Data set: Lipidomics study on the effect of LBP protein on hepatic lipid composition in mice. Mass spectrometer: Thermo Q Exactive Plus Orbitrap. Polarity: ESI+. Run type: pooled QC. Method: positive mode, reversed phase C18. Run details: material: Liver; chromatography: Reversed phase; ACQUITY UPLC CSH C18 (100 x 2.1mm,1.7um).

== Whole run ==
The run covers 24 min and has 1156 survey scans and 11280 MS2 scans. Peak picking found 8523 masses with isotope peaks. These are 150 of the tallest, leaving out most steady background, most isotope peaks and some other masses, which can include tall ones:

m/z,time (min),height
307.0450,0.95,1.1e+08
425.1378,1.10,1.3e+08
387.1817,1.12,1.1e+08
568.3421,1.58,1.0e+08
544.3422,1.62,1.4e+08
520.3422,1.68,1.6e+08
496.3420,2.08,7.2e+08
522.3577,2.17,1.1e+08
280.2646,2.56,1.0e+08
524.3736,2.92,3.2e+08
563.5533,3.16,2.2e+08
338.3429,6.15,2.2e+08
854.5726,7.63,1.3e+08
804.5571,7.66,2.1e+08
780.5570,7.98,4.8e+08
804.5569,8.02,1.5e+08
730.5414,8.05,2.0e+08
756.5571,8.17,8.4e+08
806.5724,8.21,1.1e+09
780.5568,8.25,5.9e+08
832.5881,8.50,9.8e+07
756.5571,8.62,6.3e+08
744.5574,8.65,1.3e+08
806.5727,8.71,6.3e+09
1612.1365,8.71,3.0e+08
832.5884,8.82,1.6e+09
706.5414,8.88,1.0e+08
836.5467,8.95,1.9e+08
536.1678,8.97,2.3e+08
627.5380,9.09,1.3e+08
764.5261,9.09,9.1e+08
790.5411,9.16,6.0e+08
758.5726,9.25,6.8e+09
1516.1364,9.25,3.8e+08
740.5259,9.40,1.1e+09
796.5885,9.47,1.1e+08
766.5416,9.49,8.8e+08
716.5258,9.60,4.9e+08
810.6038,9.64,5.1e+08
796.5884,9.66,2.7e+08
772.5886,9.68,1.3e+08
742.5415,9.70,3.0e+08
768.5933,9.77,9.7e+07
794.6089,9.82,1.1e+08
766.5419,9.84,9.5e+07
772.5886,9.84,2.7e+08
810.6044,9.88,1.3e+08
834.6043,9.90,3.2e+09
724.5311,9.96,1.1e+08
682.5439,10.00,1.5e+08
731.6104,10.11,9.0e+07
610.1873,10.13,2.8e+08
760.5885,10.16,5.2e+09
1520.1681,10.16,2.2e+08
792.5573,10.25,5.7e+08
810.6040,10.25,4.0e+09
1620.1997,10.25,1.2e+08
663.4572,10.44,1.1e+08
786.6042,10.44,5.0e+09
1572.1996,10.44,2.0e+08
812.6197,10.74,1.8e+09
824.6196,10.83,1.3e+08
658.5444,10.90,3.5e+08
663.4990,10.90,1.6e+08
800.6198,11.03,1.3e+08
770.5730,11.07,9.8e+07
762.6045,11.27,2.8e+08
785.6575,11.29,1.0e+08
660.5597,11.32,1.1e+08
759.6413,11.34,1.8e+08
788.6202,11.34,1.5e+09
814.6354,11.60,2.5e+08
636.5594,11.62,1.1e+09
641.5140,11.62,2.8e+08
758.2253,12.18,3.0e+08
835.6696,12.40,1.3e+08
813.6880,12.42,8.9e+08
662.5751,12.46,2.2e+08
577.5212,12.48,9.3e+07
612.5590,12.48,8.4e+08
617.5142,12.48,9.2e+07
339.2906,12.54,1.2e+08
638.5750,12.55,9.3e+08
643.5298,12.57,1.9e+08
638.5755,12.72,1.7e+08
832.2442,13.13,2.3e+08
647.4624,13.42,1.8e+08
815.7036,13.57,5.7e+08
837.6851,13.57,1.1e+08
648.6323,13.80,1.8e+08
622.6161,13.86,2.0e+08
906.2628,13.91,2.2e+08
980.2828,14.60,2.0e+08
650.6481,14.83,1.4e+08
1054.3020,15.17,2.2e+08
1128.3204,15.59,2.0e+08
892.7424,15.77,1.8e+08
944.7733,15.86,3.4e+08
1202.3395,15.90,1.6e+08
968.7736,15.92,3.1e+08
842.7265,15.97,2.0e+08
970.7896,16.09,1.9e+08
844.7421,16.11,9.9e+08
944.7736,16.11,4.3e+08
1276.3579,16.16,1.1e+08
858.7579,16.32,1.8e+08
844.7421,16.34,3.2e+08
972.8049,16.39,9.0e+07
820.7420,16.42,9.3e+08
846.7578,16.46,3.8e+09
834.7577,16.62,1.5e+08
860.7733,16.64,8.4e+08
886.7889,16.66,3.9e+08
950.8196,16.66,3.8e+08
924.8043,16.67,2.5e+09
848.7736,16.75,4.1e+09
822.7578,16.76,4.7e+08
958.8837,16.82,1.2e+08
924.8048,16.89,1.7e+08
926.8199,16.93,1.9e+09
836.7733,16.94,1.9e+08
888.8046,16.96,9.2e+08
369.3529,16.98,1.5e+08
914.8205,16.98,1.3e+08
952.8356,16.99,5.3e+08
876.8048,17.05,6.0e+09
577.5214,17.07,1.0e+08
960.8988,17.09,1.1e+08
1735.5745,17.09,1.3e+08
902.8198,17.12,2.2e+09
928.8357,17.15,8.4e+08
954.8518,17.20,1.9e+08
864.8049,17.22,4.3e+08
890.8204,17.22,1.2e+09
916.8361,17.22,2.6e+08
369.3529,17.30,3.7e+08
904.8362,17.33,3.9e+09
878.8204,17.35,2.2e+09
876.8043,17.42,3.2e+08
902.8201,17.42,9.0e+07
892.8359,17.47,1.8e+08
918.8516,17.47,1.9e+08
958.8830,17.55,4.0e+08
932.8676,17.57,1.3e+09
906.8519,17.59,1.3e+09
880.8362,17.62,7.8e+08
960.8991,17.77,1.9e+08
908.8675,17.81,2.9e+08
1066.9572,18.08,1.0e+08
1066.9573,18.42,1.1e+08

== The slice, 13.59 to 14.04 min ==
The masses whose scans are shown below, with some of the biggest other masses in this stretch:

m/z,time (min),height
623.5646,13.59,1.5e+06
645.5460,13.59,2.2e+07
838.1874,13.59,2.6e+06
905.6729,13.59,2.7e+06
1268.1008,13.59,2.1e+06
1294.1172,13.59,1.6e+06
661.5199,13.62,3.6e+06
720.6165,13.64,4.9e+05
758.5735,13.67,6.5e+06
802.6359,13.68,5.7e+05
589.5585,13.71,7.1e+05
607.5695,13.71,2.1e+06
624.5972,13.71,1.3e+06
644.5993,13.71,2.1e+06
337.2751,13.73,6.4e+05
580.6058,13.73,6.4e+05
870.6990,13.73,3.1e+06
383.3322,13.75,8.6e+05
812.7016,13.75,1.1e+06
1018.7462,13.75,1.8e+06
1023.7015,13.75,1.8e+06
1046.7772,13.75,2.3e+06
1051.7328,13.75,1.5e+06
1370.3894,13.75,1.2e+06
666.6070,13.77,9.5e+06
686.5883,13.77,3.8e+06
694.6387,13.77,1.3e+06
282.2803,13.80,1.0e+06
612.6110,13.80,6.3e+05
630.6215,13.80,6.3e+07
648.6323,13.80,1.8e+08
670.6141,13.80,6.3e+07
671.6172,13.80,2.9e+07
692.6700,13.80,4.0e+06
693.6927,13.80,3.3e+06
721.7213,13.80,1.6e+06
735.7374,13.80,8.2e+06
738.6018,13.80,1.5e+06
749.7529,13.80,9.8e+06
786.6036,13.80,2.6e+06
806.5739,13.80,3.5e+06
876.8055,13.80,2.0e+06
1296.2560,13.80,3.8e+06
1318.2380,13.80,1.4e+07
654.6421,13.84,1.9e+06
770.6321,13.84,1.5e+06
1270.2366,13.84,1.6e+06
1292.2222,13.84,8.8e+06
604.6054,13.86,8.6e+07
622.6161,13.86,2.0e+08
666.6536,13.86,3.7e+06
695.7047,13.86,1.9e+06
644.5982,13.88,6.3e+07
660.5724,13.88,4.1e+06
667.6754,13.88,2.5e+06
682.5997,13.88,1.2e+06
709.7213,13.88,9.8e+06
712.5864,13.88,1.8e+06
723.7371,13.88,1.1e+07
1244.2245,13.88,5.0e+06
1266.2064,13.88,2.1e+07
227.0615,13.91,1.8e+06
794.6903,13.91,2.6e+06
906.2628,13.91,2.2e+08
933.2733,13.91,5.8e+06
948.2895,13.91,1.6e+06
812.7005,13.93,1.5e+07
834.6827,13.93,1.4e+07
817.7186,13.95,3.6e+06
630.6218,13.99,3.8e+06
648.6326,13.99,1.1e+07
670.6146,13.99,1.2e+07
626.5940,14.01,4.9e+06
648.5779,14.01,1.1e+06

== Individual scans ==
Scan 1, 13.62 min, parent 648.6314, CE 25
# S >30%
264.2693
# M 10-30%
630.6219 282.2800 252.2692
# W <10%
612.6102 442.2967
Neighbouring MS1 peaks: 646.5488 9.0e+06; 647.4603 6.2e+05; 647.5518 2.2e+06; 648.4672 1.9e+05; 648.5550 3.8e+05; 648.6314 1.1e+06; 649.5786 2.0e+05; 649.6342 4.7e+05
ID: [M+H]+ of Cer 18:1;O2/24:1, C42H81NO3 (rule-based lipid annotation).
Assigned peaks: m/z 630.6219 C42H80NO2+ loss of H2O

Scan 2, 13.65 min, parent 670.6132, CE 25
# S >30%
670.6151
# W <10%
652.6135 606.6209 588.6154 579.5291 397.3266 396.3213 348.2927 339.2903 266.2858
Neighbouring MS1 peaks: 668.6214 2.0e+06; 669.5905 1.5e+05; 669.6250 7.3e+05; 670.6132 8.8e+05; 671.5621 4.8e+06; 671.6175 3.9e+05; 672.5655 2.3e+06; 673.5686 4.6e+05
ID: Elutes with scan 1, and together they fit one molecule, C42H81NO3, as [M+H]+ there and [M+Na]+ here. A weak lead: Cer 42:2;O2, C42H81NO3, [M+Na]+. This ion alone may not settle the call. (p = 0.57).
Assigned peaks: m/z 266.2858 C18H36N+; m/z 339.2903 C19H40NaO3+; m/z 348.2927 C22H38NO2+; m/z 606.6209 C40H80NO2+ loss of C2HNaO; m/z 670.6151 C42H81NNaO3+ (precursor)

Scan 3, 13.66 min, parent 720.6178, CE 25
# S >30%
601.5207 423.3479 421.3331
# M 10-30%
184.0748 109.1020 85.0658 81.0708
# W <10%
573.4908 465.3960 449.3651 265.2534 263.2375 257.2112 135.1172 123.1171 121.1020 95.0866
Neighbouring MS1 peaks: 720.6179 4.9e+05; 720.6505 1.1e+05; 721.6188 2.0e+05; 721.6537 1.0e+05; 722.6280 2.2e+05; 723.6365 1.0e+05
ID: Level 3: TG 41:3 | C44H78O6 | [M+NH4]+.
Assigned peaks: m/z 81.0708 C6H9+; m/z 85.0658 C5H9O+; m/z 95.0866 C7H11+; m/z 109.1020 C8H13+; m/z 123.1171 C9H15+; m/z 135.1172 C10H15+; m/z 421.3331 C26H45O4+; m/z 449.3651 C28H49O4+; m/z 465.3960 C29H53O4+; m/z 573.4908 C37H65O4+

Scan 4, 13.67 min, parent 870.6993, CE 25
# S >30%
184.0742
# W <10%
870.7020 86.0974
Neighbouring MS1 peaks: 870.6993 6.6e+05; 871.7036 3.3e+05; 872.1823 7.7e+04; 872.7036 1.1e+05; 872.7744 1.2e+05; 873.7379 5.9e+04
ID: Likely formula C50H96NO8P ([M+H]+, ion C50H97NO8P+). (p = 0.98). Likely class: Glycerophospholipids.
Assigned peaks: m/z 86.0974 C5H12N+; m/z 184.0742 C5H15NO4P+; m/z 870.7020 C50H97NO8P+ (precursor)

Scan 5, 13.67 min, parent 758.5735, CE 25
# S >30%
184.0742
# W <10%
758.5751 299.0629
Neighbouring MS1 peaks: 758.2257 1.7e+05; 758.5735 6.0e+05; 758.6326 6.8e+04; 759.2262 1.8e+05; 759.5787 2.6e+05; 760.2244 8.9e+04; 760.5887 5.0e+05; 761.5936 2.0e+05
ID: PC 34:2, C42H80NO8P, [M+H]+; phosphatidylcholine by its class-specific fragments.
Assigned peaks: m/z 184.0742 C5H15NO4P+; m/z 758.5751 C42H81NO8P+ (precursor)

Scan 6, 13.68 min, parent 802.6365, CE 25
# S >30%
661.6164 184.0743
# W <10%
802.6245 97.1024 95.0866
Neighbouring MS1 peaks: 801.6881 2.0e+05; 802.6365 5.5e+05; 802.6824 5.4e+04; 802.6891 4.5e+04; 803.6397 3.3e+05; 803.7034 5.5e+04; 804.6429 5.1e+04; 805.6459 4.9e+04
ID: Ion formula C45H89NO8P+; adduct and structure open. (p = 1.00). Likely class: Glycerophospholipids.
Assigned peaks: m/z 95.0866 C7H11+; m/z 97.1024 C7H13+; m/z 184.0743 C5H15NO4P+; m/z 661.6164 C43H81O4+

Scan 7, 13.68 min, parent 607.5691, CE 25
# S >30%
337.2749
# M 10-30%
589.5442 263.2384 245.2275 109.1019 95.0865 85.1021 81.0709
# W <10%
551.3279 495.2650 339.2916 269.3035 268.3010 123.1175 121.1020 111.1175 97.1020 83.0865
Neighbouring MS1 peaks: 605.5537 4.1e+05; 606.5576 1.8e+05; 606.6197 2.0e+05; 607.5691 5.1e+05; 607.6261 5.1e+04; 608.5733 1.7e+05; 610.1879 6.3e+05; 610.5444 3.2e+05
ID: Ion formula C39H75O4+; adduct and structure open.

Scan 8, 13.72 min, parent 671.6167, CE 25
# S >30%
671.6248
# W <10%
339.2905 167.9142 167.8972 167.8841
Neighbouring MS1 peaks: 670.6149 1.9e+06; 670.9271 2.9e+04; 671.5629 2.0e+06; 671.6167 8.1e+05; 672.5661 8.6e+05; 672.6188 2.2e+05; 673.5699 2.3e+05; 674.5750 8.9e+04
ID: Likely inorganic or metal-containing ion. (p = 0.65) The spectrum may be mixed.

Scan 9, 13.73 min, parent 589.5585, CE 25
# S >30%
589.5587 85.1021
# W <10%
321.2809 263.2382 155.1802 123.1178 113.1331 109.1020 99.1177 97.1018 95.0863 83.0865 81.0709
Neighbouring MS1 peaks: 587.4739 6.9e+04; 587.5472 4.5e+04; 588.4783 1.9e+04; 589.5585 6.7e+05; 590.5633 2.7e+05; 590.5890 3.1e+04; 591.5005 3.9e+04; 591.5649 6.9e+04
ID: Best ion formula, uncertain: C39H73O3+. This ion alone may not settle the call. (p = 0.88).
Assigned peaks: m/z 81.0709 C6H9+; m/z 83.0865 C6H11+; m/z 85.1021 C6H13+; m/z 95.0863 C7H11+; m/z 97.1018 C7H13+; m/z 99.1177 C7H15+; m/z 109.1020 C8H13+; m/z 113.1331 C8H17+; m/z 123.1178 C9H15+; m/z 155.1802 C11H23+; m/z 263.2382 C18H31O+; m/z 321.2809 C21H37O2+; m/z 589.5587 C39H73O3+ (precursor)

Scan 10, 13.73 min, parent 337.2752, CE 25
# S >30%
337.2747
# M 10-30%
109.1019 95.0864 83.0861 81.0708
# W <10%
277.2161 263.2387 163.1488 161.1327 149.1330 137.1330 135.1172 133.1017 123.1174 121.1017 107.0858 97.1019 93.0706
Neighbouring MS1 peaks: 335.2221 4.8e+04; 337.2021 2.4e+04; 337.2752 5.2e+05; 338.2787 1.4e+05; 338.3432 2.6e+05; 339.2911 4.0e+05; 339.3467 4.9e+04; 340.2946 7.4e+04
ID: Likely formula C21H38O4 ([M+H-H2O]+, ion C21H37O3+). (p = 0.87).
Assigned peaks: m/z 81.0708 C6H9+; m/z 83.0861 C6H11+; m/z 93.0706 C7H9+; m/z 95.0864 C7H11+; m/z 97.1019 C7H13+; m/z 107.0858 C8H11+; m/z 109.1019 C8H13+; m/z 123.1174 C9H15+; m/z 133.1017 C10H13+; m/z 135.1172 C10H15+; m/z 137.1330 C10H17+; m/z 149.1330 C11H17+; m/z 163.1488 C12H19+; m/z 263.2387 C18H31O+ loss of C3H6O2; m/z 337.2747 C21H37O3+ (precursor)

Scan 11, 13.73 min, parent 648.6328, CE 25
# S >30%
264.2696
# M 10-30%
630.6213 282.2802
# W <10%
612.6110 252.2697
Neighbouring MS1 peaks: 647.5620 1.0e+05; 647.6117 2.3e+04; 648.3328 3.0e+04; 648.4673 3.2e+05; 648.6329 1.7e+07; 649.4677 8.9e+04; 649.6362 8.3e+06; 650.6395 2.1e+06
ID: Lipid: Cer 18:1;O2/24:1 (C42H81NO3, [M+H]+). Double-bond positions are not determined.
Assigned peaks: m/z 252.2697 C17H34N+; m/z 612.6110 C42H78NO+ loss of 2 H2O; m/z 630.6213 C42H80NO2+ loss of H2O

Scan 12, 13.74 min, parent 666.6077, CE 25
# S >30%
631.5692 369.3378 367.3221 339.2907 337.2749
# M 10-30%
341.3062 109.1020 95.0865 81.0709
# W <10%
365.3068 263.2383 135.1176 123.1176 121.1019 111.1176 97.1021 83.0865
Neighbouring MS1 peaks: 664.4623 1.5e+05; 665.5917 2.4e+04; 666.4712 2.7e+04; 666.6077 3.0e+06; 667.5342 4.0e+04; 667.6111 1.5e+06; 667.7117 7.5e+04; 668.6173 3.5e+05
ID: Level 3: DG 38:2 | C41H76O5 | [M+NH4]+.
Assigned peaks: m/z 81.0709 C6H9+; m/z 83.0865 C6H11+; m/z 95.0865 C7H11+; m/z 97.1021 C7H13+; m/z 109.1020 C8H13+; m/z 111.1176 C8H15+; m/z 123.1176 C9H15+; m/z 135.1176 C10H15+; m/z 263.2383 C18H31O+; m/z 365.3068 C23H41O3+; m/z 631.5692 C41H75O4+ loss of H2O + NH3

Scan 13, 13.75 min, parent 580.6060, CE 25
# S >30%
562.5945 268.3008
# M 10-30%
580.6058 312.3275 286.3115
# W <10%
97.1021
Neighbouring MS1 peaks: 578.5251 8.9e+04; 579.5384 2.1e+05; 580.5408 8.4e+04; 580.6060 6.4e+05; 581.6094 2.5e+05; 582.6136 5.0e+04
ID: Likely formula C38H77NO2 ([M+H]+, ion C38H78NO2+).

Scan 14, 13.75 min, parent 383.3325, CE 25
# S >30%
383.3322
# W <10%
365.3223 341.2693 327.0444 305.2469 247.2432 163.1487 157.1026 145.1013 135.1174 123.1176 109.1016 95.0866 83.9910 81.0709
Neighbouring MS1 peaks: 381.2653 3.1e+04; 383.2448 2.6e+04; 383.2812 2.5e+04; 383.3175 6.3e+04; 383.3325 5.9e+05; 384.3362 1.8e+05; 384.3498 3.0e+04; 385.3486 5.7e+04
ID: Ion formula C27H43O+; adduct and structure open. (p = 1.00). Likely class: Steroids and steroid derivatives.
Assigned peaks: m/z 81.0709 C6H9+; m/z 95.0866 C7H11+; m/z 109.1016 C8H13+; m/z 123.1176 C9H15+; m/z 135.1174 C10H15+; m/z 157.1026 C12H13+; m/z 163.1487 C12H19+; m/z 247.2432 C18H31+; m/z 365.3223 C27H41+ loss of H2O; m/z 383.3322 C27H43O+ (precursor)

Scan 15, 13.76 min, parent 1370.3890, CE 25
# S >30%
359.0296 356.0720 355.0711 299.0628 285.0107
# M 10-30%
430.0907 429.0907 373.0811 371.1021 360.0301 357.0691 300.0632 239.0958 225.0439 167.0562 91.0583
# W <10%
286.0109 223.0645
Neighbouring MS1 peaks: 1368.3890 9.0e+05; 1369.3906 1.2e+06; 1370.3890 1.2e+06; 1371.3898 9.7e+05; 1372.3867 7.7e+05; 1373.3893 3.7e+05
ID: Likely siloxane background ion. (p = 0.95)

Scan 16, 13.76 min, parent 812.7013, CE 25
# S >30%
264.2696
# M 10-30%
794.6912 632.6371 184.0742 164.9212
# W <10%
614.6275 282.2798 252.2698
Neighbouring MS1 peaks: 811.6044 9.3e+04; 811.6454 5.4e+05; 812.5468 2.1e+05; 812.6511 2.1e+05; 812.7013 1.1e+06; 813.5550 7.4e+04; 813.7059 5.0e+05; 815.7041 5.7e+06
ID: The fragments point to hexosylceramide: HexCer 18:1;O2/24:0, C48H93NO8, [M+H]+. Double-bond positions are not determined.
Assigned peaks: m/z 252.2698 C17H34N+; m/z 614.6275 C42H80NO+; m/z 632.6371 C42H82NO2+; m/z 794.6912 C48H92NO7+ loss of H2O

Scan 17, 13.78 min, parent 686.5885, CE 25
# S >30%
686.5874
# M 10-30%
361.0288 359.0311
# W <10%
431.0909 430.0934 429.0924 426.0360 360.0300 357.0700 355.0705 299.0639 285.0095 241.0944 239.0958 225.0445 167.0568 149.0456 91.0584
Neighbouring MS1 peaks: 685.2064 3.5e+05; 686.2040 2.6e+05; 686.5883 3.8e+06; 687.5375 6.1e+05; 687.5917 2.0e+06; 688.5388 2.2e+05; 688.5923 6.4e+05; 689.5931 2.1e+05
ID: Comes out with scan 1, and together they fit one molecule, C42H81NO3, as [M+H]+ there and [M+K]+ here. So this ion is probably C42H81KNO3+.

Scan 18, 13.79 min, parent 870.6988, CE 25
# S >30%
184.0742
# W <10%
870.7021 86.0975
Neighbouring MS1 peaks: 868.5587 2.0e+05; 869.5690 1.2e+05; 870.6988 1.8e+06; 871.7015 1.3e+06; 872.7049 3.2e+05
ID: Likely formula C50H96NO8P ([M+H]+, ion C50H97NO8P+). (p = 0.98). Likely class: Glycerophospholipids.
Assigned peaks: m/z 86.0975 C5H12N+; m/z 184.0742 C5H15NO4P+; m/z 870.7021 C50H97NO8P+ (precursor)

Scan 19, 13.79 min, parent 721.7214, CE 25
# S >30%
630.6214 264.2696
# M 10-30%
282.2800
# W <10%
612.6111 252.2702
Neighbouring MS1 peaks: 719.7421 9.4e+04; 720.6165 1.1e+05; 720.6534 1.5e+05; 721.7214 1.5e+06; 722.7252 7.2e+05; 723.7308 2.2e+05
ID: Best ion formula, uncertain: C46H93N2O3+.

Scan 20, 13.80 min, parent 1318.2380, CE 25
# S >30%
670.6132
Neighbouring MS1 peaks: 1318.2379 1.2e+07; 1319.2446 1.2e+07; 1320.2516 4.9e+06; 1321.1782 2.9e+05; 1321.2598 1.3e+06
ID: Comes out with scan 1, and together they fit one molecule, C42H81NO3, as [M+H]+ there and [2M+Na]+ here. The ion is then C84H162N2NaO6+.

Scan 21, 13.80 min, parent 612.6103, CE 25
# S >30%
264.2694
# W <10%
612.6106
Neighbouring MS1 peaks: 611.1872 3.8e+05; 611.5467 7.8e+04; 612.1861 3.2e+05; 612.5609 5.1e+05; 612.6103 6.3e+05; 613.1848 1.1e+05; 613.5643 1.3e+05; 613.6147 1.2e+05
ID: Comes out with scan 1, and the two masses fit one molecule, C42H81NO3, as [M+H]+ there and [M+H-2H2O]+ here. That would make the ion C42H78NO+.

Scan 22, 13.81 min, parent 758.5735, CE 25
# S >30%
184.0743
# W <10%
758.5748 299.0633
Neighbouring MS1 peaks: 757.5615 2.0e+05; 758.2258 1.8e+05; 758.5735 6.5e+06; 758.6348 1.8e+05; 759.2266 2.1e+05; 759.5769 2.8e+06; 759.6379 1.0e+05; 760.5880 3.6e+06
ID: Lipid: PC 34:2 (C42H80NO8P, [M+H]+).
Assigned peaks: m/z 184.0743 C5H15NO4P+; m/z 758.5748 C42H81NO8P+ (precursor)

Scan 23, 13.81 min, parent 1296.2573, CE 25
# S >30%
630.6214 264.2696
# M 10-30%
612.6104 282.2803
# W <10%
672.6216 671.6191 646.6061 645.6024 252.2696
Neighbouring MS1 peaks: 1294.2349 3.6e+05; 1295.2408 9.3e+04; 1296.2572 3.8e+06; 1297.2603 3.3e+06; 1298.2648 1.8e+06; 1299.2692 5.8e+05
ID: Elutes with scan 1, and the two masses fit one molecule, C42H81NO3, as [M+H]+ there and [2M+H]+ here. So this ion is probably C84H163N2O6+.

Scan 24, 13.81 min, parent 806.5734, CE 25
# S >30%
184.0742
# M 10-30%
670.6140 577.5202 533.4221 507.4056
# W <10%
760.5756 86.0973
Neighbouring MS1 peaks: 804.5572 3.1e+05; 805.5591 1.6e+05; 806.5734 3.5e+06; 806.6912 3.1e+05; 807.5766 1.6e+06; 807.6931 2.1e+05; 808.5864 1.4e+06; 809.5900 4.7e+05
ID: [M+H]+ of PC 38:6, C46H80NO8P (rule-based lipid annotation).
Assigned peaks: m/z 86.0973 C5H12N+; m/z 184.0742 C5H15NO4P+

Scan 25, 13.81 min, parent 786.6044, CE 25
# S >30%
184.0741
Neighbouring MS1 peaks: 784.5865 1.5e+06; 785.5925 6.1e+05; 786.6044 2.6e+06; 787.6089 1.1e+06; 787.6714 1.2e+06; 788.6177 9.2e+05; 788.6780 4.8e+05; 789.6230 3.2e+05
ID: Level 3: PC 36:2 | C44H84NO8P | [M+H]+. Only the total of carbons and double bonds is known.
Assigned peaks: m/z 184.0741 C5H15NO4P+

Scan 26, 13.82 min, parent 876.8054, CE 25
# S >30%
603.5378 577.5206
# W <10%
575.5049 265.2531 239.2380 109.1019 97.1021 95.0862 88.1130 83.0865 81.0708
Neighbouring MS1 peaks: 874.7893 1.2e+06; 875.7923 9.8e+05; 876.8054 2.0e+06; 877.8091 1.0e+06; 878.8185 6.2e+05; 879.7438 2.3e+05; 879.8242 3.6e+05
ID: triacylglycerol; TG 52:2; C55H102O6; [M+NH4]+.
Assigned peaks: m/z 81.0708 C6H9+; m/z 83.0865 C6H11+; m/z 88.1130 C5H14N+; m/z 95.0862 C7H11+; m/z 97.1021 C7H13+; m/z 109.1019 C8H13+; m/z 239.2380 C16H31O+; m/z 603.5378 C39H71O4+

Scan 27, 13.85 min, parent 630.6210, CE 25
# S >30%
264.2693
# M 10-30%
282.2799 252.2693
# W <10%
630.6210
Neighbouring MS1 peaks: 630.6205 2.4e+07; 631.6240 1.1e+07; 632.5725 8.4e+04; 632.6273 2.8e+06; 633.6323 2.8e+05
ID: This mass peaks at the same time as that of scan 1, and the two masses fit one molecule, C42H81NO3, as [M+H]+ there and [M+H-H2O]+ here. The ion is then C42H80NO2+.

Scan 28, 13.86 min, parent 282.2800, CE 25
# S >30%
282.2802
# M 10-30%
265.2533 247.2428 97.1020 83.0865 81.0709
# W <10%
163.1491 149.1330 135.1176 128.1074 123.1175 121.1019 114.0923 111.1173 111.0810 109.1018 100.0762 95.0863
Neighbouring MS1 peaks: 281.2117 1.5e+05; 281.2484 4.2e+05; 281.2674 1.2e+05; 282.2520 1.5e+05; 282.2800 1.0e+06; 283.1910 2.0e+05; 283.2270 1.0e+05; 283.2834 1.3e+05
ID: Ion formula C18H36NO+; adduct and structure open. (p = 1.00). Likely class: Fatty Acyls. Possibly formed in the source.
Assigned peaks: m/z 81.0709 C6H9+; m/z 83.0865 C6H11+; m/z 95.0863 C7H11+; m/z 97.1020 C7H13+; m/z 100.0762 C5H10NO+; m/z 109.1018 C8H13+; m/z 111.0810 C7H11O+; m/z 111.1173 C8H15+; m/z 114.0923 C6H12NO+; m/z 123.1175 C9H15+; m/z 128.1074 C7H14NO+; m/z 135.1176 C10H15+; m/z 149.1330 C11H17+; m/z 282.2802 C18H36NO+ (precursor)

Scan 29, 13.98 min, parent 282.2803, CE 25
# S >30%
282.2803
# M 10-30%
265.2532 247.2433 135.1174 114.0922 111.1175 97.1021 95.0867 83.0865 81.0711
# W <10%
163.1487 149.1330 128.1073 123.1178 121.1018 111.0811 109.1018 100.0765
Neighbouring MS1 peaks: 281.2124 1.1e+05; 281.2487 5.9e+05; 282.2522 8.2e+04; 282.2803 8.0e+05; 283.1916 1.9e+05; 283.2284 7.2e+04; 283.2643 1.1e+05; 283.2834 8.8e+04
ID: A weak lead: FA 18:1 amide, C18H35NO, [M+H]+. (p = 0.63).
Assigned peaks: m/z 81.0711 C6H9+; m/z 83.0865 C6H11+; m/z 95.0867 C7H11+; m/z 97.1021 C7H13+; m/z 100.0765 C5H10NO+; m/z 109.1018 C8H13+; m/z 111.0811 C7H11O+; m/z 111.1175 C8H15+; m/z 114.0922 C6H12NO+; m/z 123.1178 C9H15+; m/z 128.1073 C7H14NO+; m/z 135.1174 C10H15+; m/z 149.1330 C11H17+; m/z 247.2433 C18H31+ loss of H2O + NH3; m/z 282.2803 C18H36NO+ (precursor)

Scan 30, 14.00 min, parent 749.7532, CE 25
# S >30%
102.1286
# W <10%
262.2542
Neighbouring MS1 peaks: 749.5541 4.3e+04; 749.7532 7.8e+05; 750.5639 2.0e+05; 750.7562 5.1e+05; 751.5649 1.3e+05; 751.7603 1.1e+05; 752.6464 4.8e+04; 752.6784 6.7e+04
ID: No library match. Tentative formulas, best first: C48H97N2O3+ 0.36. By mass alone: 102.1286 C6H16N+.

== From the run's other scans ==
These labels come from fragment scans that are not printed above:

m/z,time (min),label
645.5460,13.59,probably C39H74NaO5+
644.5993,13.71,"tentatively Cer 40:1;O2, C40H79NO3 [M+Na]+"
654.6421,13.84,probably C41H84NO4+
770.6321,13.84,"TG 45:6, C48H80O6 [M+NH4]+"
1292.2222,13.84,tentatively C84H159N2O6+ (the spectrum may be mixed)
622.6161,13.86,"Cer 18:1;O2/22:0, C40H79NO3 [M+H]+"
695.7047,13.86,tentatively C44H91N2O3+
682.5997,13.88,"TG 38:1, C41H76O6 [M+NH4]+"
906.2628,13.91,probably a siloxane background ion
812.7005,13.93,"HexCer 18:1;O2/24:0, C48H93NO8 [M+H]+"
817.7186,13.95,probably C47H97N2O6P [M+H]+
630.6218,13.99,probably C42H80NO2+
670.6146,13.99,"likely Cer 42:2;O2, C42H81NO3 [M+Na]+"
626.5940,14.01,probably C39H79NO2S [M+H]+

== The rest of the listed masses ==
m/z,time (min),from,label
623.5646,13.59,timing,probably [M+H]+ of the molecule that gives 645.5460 (C39H74O5)
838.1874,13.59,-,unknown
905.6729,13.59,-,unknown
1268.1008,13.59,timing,probably [2M+Na]+ of the molecule that gives 645.5460 (C39H74O5)
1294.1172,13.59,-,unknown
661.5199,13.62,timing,probably [M+K]+ of the molecule that gives 645.5460 (C39H74O5)
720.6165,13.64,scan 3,"TG 41:3, C44H78O6 [M+NH4]+"
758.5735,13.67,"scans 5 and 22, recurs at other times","PC 34:2, C42H80NO8P [M+H]+ (perhaps background, or a peak's tail)"
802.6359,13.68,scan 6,C45H89NO8P+
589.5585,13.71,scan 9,tentatively C39H73O3+
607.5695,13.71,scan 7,probably C39H75O4+
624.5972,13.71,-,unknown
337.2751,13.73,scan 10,probably C21H38O4 [M+H-H2O]+
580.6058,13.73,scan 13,probably C38H77NO2 [M+H]+
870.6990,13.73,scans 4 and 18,probably C50H96NO8P [M+H]+
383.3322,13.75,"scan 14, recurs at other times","C27H43O+ (perhaps background, or a peak's tail)"
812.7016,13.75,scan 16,"HexCer 18:1;O2/24:0, C48H93NO8 [M+H]+"
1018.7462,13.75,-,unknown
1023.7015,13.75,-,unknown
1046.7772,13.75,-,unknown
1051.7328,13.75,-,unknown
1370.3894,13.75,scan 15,probably a siloxane background ion
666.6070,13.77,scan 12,"DG 38:2, C41H76O5 [M+NH4]+"
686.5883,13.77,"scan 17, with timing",probably [M+K]+ of the molecule that gives 648.6323 (Cer 18:1;O2/24:1)
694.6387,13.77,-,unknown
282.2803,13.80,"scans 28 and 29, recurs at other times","tentatively FA 18:1 amide, C18H35NO [M+H]+, usually a lab contaminant (perhaps background, or a peak's tail)"
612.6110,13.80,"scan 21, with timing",probably [M+H-2H2O]+ of the molecule that gives 648.6323 (Cer 18:1;O2/24:1)
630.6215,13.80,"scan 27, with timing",probably [M+H-H2O]+ of the molecule that gives 648.6323 (Cer 18:1;O2/24:1)
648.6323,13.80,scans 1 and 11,"Cer 18:1;O2/24:1, C42H81NO3 [M+H]+"
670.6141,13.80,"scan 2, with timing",probably [M+Na]+ of the molecule that gives 648.6323 (Cer 18:1;O2/24:1)
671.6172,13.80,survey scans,probably an isotope peak of 670.6141
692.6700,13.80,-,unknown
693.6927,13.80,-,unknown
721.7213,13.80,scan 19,tentatively C46H93N2O3+
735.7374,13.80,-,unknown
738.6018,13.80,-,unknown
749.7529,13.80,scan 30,unknown
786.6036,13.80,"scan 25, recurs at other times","PC 36:2, C44H84NO8P [M+H]+ (perhaps background, or a peak's tail)"
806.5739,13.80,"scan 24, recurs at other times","PC 38:6, C46H80NO8P [M+H]+ (perhaps background, or a peak's tail)"
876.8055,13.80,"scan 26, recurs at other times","TG 52:2, C55H102O6 [M+NH4]+ (perhaps background, or a peak's tail)"
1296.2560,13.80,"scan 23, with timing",probably [2M+H]+ of the molecule that gives 648.6323 (Cer 18:1;O2/24:1)
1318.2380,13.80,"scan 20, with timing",probably [2M+Na]+ of the molecule that gives 648.6323 (Cer 18:1;O2/24:1)
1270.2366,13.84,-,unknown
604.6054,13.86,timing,probably [M+H-H2O]+ of the molecule that gives 622.6161 (Cer 18:1;O2/22:0)
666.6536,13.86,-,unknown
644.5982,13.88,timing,probably [M+Na]+ of the molecule that gives 622.6161 (Cer 18:1;O2/22:0)
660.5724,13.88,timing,probably [M+K]+ of the molecule that gives 622.6161 (Cer 18:1;O2/22:0)
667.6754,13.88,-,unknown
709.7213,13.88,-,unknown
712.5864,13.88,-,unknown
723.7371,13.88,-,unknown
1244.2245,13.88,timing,probably [2M+H]+ of the molecule that gives 622.6161 (Cer 18:1;O2/22:0)
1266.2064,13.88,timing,probably [2M+Na]+ of the molecule that gives 622.6161 (Cer 18:1;O2/22:0)
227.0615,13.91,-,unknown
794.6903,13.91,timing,probably [M+H-H2O]+ of the molecule that gives 812.7005 (HexCer 18:1;O2/24:0)
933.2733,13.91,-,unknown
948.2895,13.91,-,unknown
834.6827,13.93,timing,probably [M+Na]+ of the molecule that gives 812.7005 (HexCer 18:1;O2/24:0)
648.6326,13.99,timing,probably [M+H]+ of the molecule that gives 670.6146 (likely Cer 42:2;O2)
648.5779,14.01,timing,probably [M+Na]+ of the molecule that gives 626.5940 (C39H79NO2S)

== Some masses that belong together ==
- At 13.59 min, 4 masses probably come from one molecule, C39H74O5: 645.5460 [M+Na]+, 623.5646 [M+H]+, 661.5199 [M+K]+ and 1268.1008 [2M+Na]+.
- At 13.80 min, 7 masses probably come from one molecule, Cer 18:1;O2/24:1 (C42H81NO3): 648.6323 [M+H]+, 670.6141 [M+Na]+, 686.5883 [M+K]+, 630.6215 [M+H-H2O]+, 612.6110 [M+H-2H2O]+, 1296.2560 [2M+H]+ and 1318.2380 [2M+Na]+.
- At 13.86 min, 6 masses probably come from one molecule, Cer 18:1;O2/22:0 (C40H79NO3): 622.6161 [M+H]+, 644.5982 [M+Na]+, 660.5724 [M+K]+, 604.6054 [M+H-H2O]+, 1244.2245 [2M+H]+ and 1266.2064 [2M+Na]+.
- At 13.93 min, 3 masses probably come from one molecule, HexCer 18:1;O2/24:0 (C48H93NO8): 812.7005 [M+H]+, 834.6827 [M+Na]+ and 794.6903 [M+H-H2O]+.
- At 13.99 min, 2 masses probably come from one molecule, likely Cer 42:2;O2 (C42H81NO3): 670.6146 [M+Na]+ and 648.6326 [M+H]+.
- At 14.01 min, 2 masses probably come from one molecule, C39H79NO2S: 626.5940 [M+H]+ and 648.5779 [M+Na]+.